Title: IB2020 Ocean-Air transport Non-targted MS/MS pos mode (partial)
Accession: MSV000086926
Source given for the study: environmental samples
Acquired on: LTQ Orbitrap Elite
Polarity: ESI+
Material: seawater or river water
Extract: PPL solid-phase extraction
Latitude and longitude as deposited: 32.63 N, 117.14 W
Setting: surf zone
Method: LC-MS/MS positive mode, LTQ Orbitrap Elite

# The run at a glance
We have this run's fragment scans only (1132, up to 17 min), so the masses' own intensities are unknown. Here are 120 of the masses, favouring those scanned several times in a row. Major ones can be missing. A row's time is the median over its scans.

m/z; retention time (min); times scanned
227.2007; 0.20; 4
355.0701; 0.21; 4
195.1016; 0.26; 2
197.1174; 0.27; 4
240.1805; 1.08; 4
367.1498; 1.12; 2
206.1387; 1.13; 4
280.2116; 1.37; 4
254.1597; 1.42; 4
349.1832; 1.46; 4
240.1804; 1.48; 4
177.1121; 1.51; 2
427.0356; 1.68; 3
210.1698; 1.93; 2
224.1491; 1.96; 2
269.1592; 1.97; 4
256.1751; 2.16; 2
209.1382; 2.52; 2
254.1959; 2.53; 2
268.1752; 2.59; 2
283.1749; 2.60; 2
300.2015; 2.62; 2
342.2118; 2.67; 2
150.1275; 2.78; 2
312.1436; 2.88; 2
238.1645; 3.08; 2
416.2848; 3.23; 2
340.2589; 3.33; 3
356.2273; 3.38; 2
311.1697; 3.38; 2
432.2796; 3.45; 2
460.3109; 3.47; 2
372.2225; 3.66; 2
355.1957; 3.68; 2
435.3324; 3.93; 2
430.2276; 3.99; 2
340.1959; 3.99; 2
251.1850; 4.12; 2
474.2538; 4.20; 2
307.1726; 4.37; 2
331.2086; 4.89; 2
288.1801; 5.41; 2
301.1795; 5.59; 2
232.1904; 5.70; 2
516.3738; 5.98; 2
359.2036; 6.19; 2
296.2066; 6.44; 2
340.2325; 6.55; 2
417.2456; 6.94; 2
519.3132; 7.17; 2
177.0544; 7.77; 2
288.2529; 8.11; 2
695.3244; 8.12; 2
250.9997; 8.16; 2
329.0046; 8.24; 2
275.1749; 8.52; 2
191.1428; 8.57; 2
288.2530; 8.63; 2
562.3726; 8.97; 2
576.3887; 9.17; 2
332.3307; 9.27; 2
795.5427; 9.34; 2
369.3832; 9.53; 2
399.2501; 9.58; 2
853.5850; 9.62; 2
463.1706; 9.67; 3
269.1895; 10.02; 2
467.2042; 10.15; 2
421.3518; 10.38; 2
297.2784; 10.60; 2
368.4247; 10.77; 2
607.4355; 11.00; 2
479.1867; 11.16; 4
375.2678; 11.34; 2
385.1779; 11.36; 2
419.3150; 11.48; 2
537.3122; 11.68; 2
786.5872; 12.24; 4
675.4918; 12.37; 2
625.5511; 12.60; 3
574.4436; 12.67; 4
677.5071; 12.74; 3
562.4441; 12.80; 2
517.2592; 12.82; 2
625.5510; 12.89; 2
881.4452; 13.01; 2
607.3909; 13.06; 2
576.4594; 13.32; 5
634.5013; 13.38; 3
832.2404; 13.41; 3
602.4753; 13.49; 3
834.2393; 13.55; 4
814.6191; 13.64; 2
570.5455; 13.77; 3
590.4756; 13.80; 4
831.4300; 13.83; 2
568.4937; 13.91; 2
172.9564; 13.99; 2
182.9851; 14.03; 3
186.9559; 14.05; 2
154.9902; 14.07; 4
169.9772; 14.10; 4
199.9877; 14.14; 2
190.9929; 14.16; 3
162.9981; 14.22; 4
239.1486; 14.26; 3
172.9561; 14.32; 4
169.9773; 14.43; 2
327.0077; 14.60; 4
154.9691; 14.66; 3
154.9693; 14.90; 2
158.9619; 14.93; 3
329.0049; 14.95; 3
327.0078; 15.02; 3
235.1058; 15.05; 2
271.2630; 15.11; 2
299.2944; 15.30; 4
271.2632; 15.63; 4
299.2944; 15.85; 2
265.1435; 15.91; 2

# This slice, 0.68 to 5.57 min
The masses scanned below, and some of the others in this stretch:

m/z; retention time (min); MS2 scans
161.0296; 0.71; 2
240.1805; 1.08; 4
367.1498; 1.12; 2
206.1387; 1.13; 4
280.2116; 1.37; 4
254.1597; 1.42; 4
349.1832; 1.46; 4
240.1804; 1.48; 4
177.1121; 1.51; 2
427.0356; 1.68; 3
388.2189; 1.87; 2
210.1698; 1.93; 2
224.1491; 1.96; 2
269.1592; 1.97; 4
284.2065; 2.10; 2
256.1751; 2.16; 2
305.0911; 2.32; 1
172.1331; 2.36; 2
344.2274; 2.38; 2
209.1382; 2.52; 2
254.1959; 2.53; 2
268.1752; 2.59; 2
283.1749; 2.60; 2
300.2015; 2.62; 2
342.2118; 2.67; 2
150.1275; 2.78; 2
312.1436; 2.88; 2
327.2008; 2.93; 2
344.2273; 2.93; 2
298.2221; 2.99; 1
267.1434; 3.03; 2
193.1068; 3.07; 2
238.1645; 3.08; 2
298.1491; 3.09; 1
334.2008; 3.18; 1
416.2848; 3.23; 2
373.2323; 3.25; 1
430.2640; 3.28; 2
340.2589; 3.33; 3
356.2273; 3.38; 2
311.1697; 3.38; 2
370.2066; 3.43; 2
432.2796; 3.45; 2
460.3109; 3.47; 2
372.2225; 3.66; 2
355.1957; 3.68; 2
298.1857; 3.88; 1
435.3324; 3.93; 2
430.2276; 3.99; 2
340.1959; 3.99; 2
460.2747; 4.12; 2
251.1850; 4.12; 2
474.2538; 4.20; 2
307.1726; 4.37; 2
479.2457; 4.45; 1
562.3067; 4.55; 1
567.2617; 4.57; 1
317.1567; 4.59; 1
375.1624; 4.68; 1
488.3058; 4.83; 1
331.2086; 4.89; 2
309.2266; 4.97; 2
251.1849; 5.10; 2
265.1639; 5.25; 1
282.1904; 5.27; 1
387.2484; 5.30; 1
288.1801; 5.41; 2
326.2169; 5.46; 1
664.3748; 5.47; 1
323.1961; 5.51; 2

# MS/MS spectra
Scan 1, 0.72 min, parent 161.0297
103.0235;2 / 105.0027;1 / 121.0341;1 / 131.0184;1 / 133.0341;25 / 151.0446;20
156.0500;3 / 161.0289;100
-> Reads as magnesium adduct ion (MgC4H9O5+). A better scan would help confirm this. (p = 0.91)

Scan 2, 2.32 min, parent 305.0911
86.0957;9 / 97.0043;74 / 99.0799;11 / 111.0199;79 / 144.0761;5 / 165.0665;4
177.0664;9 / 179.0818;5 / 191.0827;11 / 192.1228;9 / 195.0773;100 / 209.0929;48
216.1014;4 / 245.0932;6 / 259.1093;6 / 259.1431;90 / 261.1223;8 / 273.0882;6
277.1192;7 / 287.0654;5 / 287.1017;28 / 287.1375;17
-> Best ion formula, uncertain: C9H23O7P2+. (p = 0.89). Likely class: Organic phosphonic acids and derivatives.
Fragment ions:
  m/z 209.0929 C8H18O4P+ (loss of CH5O3P)
  m/z 195.0773 C7H16O4P+
  m/z 191.0827 C8H16O3P+
  m/z 179.0818 C7H16O3P+
  m/z 177.0664 C7H14O3P+
  m/z 165.0665 C6H14O3P+
  m/z 111.0199 C2H8O3P+
  m/z 99.0799 C6H11O+
  m/z 97.0043 CH6O3P+

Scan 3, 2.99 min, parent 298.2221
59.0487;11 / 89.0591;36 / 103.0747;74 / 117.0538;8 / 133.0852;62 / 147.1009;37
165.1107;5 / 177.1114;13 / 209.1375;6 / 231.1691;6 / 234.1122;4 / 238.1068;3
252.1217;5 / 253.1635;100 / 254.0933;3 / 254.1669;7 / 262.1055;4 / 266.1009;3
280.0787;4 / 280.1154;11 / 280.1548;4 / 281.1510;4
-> Best ion formula, uncertain: C13H32NO6+. (p = 0.57).
Fragment ions:
  m/z 253.1635 C11H25O6+ (loss of C2H7N)
  m/z 209.1375 C9H21O5+ (loss of C4H11NO)
  m/z 165.1107 C7H17O4+
  m/z 147.1009 C7H15O3+
  m/z 133.0852 C6H13O3+
  m/z 117.0538 C5H9O3+
  m/z 103.0747 C5H11O2+
  m/z 89.0591 C4H9O2+
  m/z 59.0487 C3H7O+

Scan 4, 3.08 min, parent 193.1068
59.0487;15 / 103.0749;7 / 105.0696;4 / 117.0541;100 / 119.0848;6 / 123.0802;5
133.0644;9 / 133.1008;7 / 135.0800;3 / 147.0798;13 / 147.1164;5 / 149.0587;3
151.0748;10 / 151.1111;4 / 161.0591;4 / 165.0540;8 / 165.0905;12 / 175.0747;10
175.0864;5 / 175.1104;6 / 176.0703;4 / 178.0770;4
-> Low-mass fragments fit 117.0541 C5H9O3+, 103.0749 C5H11O2+, 59.0487 C3H7O+. Ranked ion formulas (unconfirmed): C8H17O5+ 0.27. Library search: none.

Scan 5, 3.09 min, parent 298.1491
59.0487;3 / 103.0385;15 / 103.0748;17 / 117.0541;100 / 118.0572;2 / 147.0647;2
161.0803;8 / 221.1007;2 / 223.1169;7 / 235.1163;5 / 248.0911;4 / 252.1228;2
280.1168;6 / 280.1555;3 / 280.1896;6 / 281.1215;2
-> [M+NH4]+ of C11H20O8; best candidate, uncertain: COC(=O)COCCOCCOCCOCC(=O)O. (p = 0.56). Likely class: Carboxylic acids and derivatives.
Ranked candidates for C11H20O8 [M+NH4]+:
  COC(=O)COCCOCCOCCOCC(=O)O, p=56%
  something else, p=44%
Fragment ions:
  m/z 235.1163 C10H19O6+ (loss of CH5NO2)
  m/z 223.1169 C9H19O6+ (loss of C2H5NO2)
  m/z 161.0803 C7H13O4+
  m/z 117.0541 C5H9O3+
  m/z 103.0748 C5H11O2+
  m/z 103.0385 C4H7O3+

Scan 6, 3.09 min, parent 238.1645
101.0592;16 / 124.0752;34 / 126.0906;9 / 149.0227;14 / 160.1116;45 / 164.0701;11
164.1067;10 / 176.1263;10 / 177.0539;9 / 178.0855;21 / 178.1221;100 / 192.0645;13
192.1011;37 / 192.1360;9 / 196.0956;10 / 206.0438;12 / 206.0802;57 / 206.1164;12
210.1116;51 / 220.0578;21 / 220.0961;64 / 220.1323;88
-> No confident formula. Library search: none.

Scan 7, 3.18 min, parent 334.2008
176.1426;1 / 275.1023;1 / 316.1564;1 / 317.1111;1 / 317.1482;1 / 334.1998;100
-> Best ion formula, uncertain: C19H28NO4+. A better scan would help confirm this.

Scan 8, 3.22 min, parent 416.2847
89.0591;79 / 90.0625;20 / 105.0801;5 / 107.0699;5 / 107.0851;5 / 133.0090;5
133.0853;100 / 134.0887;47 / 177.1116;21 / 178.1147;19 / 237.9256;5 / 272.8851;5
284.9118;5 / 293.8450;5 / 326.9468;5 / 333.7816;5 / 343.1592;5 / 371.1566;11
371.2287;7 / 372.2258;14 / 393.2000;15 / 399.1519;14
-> C18H42NO9+; most likely C18H38O9 as [M+NH4]+. No structure assigned. (p = 0.76). Likely class: Organooxygen compounds.
Ranked candidates for C18H38O9 [M+NH4]+:
  3,6,9,12,15,18,21,24-octaoxahexacosan-1-ol, CCOCCOCCOCCOCCOCCOCCOCCOCCO, p=48%
  OCCOCCOCCOCCCCOCCOCCOCCOCCO, p=6%
  something else, p=46%
Fragment ions:
  m/z 177.1116 C8H17O4+
  m/z 133.0853 C6H13O3+
  m/z 107.0851 C8H11+
  m/z 107.0699 C4H11O3+
  m/z 89.0591 C4H9O2+

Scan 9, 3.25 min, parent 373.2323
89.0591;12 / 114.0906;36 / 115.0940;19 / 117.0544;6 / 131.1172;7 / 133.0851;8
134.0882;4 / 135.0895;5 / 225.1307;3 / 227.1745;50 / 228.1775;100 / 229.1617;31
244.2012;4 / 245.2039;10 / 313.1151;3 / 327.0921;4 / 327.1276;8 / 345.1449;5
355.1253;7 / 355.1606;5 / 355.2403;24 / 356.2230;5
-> Neutral losses: C6H10O4 to 227.1745. Low-mass fragments fit 133.0851 C6H13O3+, 131.1172 C6H15N2O+, 117.0544 C5H9O3+, 114.0906 C6H12NO+, 89.0591 C4H9O2+. No confident formula. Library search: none.

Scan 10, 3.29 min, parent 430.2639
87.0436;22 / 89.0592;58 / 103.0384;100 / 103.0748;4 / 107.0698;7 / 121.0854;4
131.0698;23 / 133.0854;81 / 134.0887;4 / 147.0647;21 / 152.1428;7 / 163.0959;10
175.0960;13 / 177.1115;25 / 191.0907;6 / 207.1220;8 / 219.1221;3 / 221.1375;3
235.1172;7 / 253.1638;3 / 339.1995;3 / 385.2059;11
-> [M+NH4]+ of C18H36O10; best candidate, uncertain: CCOC(=O)COCCOCCOCCOCCOCCOCCOCCO. (p = 0.69). Likely class: Carboxylic acids and derivatives.
Ranked candidates for C18H36O10 [M+NH4]+:
  CCOC(=O)COCCOCCOCCOCCOCCOCCOCCO, p=69%
  COC(=O)CCOCCOCCOCCOCCOCCOCCOCCO, p=5%
  something else, p=26%
Fragment ions:
  m/z 385.2059 C16H33O10+ (loss of C2H7N)
  m/z 235.1172 C10H19O6+
  m/z 207.1220 C9H19O5+
  m/z 191.0907 C8H15O5+
  m/z 177.1115 C8H17O4+
  m/z 175.0960 C8H15O4+
  m/z 163.0959 C7H15O4+
  m/z 152.1428 C10H18N+
  m/z 147.0647 C6H11O4+
  m/z 133.0854 C6H13O3+
  m/z 131.0698 C6H11O3+
  m/z 121.0854 C5H13O3+
  m/z 107.0698 C4H11O3+
  m/z 103.0748 C5H11O2+
  m/z 103.0384 C4H7O3+
  m/z 89.0592 C4H9O2+
  m/z 87.0436 C4H7O2+

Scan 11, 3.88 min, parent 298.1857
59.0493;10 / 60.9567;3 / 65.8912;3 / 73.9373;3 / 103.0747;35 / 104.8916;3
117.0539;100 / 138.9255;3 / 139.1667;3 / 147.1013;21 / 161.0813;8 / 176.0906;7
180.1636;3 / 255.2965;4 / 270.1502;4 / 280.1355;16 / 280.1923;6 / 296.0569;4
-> Ranked ion formulas (unconfirmed): C12H28NO7+ 0.66. Assuming C12H28NO7+: assigned ions: 147.1013 C7H15O3+, 117.0539 C5H9O3+, 103.0747 C5H11O2+, 59.0493 C3H7O+. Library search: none.

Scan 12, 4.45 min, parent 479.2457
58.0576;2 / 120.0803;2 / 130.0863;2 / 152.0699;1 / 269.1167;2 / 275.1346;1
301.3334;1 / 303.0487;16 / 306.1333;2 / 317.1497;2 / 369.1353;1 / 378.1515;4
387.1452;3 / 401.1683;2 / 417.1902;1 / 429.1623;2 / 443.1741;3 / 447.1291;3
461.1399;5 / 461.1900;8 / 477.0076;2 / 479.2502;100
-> Low-mass fragments fit 152.0699 C8H10NO2+, 120.0803 C8H10N+. No confident formula. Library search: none.

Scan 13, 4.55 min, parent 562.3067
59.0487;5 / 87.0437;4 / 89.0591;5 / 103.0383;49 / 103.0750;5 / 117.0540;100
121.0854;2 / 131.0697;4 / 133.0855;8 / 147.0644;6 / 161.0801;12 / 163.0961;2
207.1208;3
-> [M+NH4]+ of C23H44O14; best candidate, uncertain: COC(=O)COCCOCCOCCOCCOCCOCCOCCOCCOCCOCC(=O)O. (p = 0.63). Likely class: Carboxylic acids and derivatives.
Ranked candidates for C23H44O14 [M+NH4]+:
  COC(=O)COCCOCCOCCOCCOCCOCCOCCOCCOCCOCC(=O)O, p=63%
  something else, p=37%
Fragment ions:
  m/z 161.0801 C7H13O4+
  m/z 147.0644 C6H11O4+
  m/z 133.0855 C6H13O3+
  m/z 117.0540 C5H9O3+
  m/z 103.0750 C5H11O2+
  m/z 103.0383 C4H7O3+
  m/z 89.0591 C4H9O2+
  m/z 87.0437 C4H7O2+
  m/z 59.0487 C3H7O+

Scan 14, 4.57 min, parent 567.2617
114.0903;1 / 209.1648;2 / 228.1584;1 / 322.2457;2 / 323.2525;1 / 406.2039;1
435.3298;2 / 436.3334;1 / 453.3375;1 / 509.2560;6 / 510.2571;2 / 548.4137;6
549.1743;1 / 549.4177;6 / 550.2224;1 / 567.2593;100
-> Comes out with scan 13, and the two masses fit one molecule, C23H44O14, as [M+NH4]+ there and [M+Na]+ here. That would make the ion C23H44NaO14+.

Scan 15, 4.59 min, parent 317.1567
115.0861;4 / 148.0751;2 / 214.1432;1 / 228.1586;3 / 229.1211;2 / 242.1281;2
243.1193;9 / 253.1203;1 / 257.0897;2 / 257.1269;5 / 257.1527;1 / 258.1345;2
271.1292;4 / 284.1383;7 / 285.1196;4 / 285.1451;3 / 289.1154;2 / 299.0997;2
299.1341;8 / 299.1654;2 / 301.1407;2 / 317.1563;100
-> Best ion formula, uncertain: C13H26NaO7+. A better scan would help confirm this.

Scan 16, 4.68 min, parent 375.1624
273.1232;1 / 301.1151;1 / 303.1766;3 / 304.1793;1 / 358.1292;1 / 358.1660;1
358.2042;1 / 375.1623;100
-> Ion formula C15H28NaO9+; adduct and structure open. Another ion of the same compound would help confirm this.

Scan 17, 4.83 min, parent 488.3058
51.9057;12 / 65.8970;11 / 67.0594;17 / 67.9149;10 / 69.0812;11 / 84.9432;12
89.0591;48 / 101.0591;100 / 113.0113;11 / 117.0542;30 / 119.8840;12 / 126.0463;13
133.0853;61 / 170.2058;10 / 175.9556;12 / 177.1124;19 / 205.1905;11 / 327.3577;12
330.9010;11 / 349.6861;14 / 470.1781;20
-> C21H46NO11+; most likely C21H42O11 as [M+NH4]+. No structure assigned. A better scan would help confirm this. (p = 0.90).
Fragment ions:
  m/z 133.0853 C6H13O3+
  m/z 126.0463 C10H6+•
  m/z 117.0542 C5H9O3+
  m/z 101.0591 C5H9O2+
  m/z 89.0591 C4H9O2+

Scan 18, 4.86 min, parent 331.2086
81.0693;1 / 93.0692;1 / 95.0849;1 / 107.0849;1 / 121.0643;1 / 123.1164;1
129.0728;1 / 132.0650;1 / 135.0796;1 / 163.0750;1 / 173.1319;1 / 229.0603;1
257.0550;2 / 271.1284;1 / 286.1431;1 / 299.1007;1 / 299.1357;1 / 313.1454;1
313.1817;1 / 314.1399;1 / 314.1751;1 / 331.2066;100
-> Best ion formula, uncertain: C15H32NaO6+. Another ion of the same compound would help confirm this.

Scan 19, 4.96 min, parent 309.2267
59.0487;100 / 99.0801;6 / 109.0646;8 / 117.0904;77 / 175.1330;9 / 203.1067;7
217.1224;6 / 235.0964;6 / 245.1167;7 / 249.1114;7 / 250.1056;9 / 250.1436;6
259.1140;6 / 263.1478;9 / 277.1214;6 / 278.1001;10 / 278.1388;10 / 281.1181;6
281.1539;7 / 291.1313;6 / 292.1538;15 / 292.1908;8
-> Likely PPG (5), CC(O)COC(C)COC(C)COC(C)COC(C)CO or a close isomer (C15H32O6, [M+H]+). (p = 0.75). Likely class: Organooxygen compounds.
Ranked candidates for C15H32O6 [M+H]+:
  PPG (5), CC(O)COC(C)COC(C)COC(C)COC(C)CO, p=43%
  CC(O)COC(C)COCC(C)OCC(C)OCC(C)O, p=8%
  something else, p=49%
Fragment ions:
  m/z 175.1330 C9H19O3+
  m/z 117.0904 C6H13O2+
  m/z 109.0646 C7H9O+
  m/z 99.0801 C6H11O+
  m/z 59.0487 C3H7O+

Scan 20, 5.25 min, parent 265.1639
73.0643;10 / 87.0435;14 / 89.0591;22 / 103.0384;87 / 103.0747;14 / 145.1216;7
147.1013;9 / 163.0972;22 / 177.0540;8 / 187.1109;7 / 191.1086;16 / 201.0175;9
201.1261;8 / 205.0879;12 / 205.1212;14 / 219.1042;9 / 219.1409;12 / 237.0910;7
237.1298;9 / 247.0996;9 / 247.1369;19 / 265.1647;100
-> Best ion formula, uncertain: C12H25O6+. A better scan would help confirm this. (p = 0.84).
Ranked candidates for C12H24O6 [M+H]+:
  18-Crown-6, C1COCCOCCOCCOCCOCCO1, p=12%
  something else, p=88%
Fragment ions:
  m/z 265.1647 C12H25O6+ (precursor)
  m/z 147.1013 C7H15O3+
  m/z 145.1216 C8H17O2+
  m/z 103.0747 C5H11O2+
  m/z 103.0384 C4H7O3+
  m/z 89.0591 C4H9O2+
  m/z 87.0435 C4H7O2+
  m/z 73.0643 C4H9O+

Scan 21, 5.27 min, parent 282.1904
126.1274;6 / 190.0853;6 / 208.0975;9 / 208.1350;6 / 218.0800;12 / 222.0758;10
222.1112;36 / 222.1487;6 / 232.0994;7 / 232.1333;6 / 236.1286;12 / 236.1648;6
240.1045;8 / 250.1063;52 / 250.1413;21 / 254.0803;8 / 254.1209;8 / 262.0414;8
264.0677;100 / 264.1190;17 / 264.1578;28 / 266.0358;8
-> Best ion formula, uncertain: C12H28NO6+. Another ion of the same compound would help confirm this.

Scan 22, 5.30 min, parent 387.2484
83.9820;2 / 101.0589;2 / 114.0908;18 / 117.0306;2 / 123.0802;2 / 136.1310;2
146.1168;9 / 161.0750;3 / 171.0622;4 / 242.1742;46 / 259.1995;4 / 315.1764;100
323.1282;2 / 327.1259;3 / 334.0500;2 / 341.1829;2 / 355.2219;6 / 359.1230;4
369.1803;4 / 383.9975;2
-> Low-mass fragments fit 146.1168 C7H16NO2+, 114.0908 C6H12NO+. No confident formula. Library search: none.

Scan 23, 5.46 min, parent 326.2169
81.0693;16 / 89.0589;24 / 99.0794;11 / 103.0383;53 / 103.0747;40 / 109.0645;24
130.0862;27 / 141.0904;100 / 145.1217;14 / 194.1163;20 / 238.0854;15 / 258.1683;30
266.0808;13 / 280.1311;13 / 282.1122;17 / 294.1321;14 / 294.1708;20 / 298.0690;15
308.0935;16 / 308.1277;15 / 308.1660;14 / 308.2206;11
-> Ranked ion formulas (unconfirmed): C14H32NO7+ 0.55. Assuming C14H32NO7+: fragments: 258.1683 C13H24NO4+, 194.1163 C11H16NO2+, 145.1217 C8H17O2+, 141.0904 C8H13O2+, 109.0645 C7H9O+, 103.0747 C5H11O2+, 103.0383 C4H7O3+, 99.0794 C6H11O+, 89.0589 C4H9O2+, 81.0693 C6H9+. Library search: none.

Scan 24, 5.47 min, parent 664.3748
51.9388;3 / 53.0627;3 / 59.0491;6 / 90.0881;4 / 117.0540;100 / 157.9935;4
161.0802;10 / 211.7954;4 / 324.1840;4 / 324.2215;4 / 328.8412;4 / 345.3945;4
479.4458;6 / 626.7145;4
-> C28H58NO16+; most likely C28H54O16 as [M+NH4]+. No structure assigned. (p = 0.92). Likely class: Carboxylic acids and derivatives. A better scan would help confirm this.
Ranked candidates for C28H54O16 [M+NH4]+:
  COC(=O)COCCOCCOCCOCCOCCOCCOCCOCCOCCOCCOCCOCC(=O)OC, p=42%
  O=C(O)CCOCCOCCOCCOCCOCCOCCOCCOCCOCCOCCOCCOCCC(=O)O, p=18%
  something else, p=40%
Fragment ions:
  m/z 161.0802 C7H13O4+
  m/z 117.0540 C5H9O3+
  m/z 59.0491 C3H7O+

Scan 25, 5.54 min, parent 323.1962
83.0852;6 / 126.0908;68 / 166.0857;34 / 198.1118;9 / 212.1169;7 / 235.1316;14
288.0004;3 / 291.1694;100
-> C17H27N2O4+; most likely C17H26N2O4 as [M+H]+. No structure assigned. (p = 0.74).
Fragment ions:
  m/z 291.1694 C16H23N2O3+ (loss of CH4O)
  m/z 235.1316 C14H19O3+ (loss of C3H8N2O)
  m/z 198.1118 C10H16NO3+
  m/z 166.0857 C9H12NO2+
  m/z 126.0908 C7H12NO+
  m/z 83.0852 C6H11+

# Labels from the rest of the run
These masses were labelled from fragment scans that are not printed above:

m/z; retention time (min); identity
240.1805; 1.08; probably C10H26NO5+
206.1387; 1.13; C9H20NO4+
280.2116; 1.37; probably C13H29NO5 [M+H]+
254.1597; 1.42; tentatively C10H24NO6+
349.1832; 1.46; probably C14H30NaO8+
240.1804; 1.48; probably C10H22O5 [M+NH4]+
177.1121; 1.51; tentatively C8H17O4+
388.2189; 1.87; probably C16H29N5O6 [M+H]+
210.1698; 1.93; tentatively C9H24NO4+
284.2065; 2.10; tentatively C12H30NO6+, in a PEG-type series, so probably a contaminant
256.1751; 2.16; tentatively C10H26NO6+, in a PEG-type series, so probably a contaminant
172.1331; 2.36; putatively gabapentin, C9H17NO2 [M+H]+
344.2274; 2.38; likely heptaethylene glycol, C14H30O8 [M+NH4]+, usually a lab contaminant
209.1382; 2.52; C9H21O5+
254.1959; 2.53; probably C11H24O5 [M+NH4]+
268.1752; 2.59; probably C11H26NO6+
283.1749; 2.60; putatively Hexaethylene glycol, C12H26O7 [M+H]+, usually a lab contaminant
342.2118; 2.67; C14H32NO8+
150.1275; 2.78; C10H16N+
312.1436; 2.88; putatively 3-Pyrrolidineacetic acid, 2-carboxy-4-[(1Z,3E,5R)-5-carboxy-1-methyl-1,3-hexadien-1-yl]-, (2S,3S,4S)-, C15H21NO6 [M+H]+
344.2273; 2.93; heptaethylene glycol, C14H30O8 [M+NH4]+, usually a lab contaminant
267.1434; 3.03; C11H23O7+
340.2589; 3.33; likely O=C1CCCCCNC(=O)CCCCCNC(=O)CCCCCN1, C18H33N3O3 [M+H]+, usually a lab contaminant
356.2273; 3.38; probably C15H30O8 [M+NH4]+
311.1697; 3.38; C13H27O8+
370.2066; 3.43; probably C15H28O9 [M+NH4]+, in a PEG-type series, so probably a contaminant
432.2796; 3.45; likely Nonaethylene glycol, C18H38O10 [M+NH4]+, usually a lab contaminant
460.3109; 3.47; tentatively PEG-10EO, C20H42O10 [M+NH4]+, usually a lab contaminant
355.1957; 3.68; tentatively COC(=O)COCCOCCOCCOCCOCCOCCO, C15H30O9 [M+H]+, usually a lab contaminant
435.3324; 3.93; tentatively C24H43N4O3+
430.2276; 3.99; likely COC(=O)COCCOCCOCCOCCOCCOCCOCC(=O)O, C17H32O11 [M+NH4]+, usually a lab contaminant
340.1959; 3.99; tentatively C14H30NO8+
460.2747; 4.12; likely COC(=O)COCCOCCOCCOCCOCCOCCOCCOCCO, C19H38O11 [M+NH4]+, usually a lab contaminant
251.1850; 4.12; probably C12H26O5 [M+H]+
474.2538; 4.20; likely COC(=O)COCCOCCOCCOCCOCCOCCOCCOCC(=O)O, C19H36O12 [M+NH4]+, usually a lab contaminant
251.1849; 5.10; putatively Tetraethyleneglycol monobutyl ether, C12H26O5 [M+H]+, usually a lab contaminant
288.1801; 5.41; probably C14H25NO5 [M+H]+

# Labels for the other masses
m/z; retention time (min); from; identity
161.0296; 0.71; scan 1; probably a magnesium adduct ion
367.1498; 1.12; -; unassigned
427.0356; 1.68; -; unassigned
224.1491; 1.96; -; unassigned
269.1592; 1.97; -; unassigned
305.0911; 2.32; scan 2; tentatively C9H23O7P2+
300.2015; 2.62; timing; probably [M+NH4]+ of the molecule that gives 283.1749 (putatively Hexaethylene glycol), usually a lab contaminant
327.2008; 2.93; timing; probably [M+H]+ of the molecule that gives 344.2273 (heptaethylene glycol), usually a lab contaminant
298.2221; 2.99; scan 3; tentatively C13H32NO6+
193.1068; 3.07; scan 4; unassigned
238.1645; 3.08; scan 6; unassigned
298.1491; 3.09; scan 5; tentatively COC(=O)COCCOCCOCCOCC(=O)O, C11H20O8 [M+NH4]+, usually a lab contaminant
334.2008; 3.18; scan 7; tentatively C19H28NO4+
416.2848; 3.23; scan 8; probably C18H38O9 [M+NH4]+, in a PEG-type series, so probably a contaminant
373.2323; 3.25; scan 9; unassigned
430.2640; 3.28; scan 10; tentatively CCOC(=O)COCCOCCOCCOCCOCCOCCOCCO, C18H36O10 [M+NH4]+, usually a lab contaminant
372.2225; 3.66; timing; probably [M+NH4]+ of the molecule that gives 355.1957 (tentatively COC(=O)COCCOCCOCCOCCOCCOCCO), usually a lab contaminant
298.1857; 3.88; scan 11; unassigned
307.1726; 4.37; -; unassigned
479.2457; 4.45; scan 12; unassigned
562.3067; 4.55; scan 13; tentatively COC(=O)COCCOCCOCCOCCOCCOCCOCCOCCOCCOCC(=O)O, C23H44O14 [M+NH4]+, usually a lab contaminant
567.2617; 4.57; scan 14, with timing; probably [M+Na]+ of the molecule that gives 562.3067 (tentatively COC(=O)COCCOCCOCCOCCOCCOCCOCCOCCOCCOCC(=O)O), usually a lab contaminant
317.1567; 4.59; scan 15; tentatively C13H26NaO7+
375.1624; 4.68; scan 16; probably C15H28NaO9+
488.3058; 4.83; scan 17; probably C21H42O11 [M+NH4]+
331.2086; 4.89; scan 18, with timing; probably [M+Na]+ of the molecule that gives 309.2266 (likely PPG (5) or an isomer), usually a lab contaminant
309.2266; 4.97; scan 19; likely PPG (5) or an isomer, C15H32O6 [M+H]+, usually a lab contaminant
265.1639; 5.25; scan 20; tentatively C12H25O6+
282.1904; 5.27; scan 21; tentatively C12H28NO6+
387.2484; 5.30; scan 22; unassigned
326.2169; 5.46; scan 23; unassigned
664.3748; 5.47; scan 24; probably C28H54O16 [M+NH4]+
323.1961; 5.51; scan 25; probably C17H26N2O4 [M+H]+

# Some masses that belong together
- At 2.60 min, 2 masses probably come from one molecule, putatively Hexaethylene glycol (C12H26O7), usually a lab contaminant: 283.1749 [M+H]+ and 300.2015 [M+NH4]+.
- At 2.93 min, 2 masses probably come from one molecule, heptaethylene glycol (C14H30O8), usually a lab contaminant: 344.2273 [M+NH4]+ and 327.2008 [M+H]+.
- At 3.68 min, 2 masses probably come from one molecule, tentatively COC(=O)COCCOCCOCCOCCOCCOCCO (C15H30O9), usually a lab contaminant: 355.1957 [M+H]+ and 372.2225 [M+NH4]+.
- At 4.55 min, 2 masses probably come from one molecule, tentatively COC(=O)COCCOCCOCCOCCOCCOCCOCCOCCOCCOCC(=O)O (C23H44O14), usually a lab contaminant: 562.3067 [M+NH4]+ and 567.2617 [M+Na]+.
- At 4.97 min, 2 masses probably come from one molecule, likely PPG (5) or an isomer (C15H32O6), usually a lab contaminant: 309.2266 [M+H]+ and 331.2086 [M+Na]+.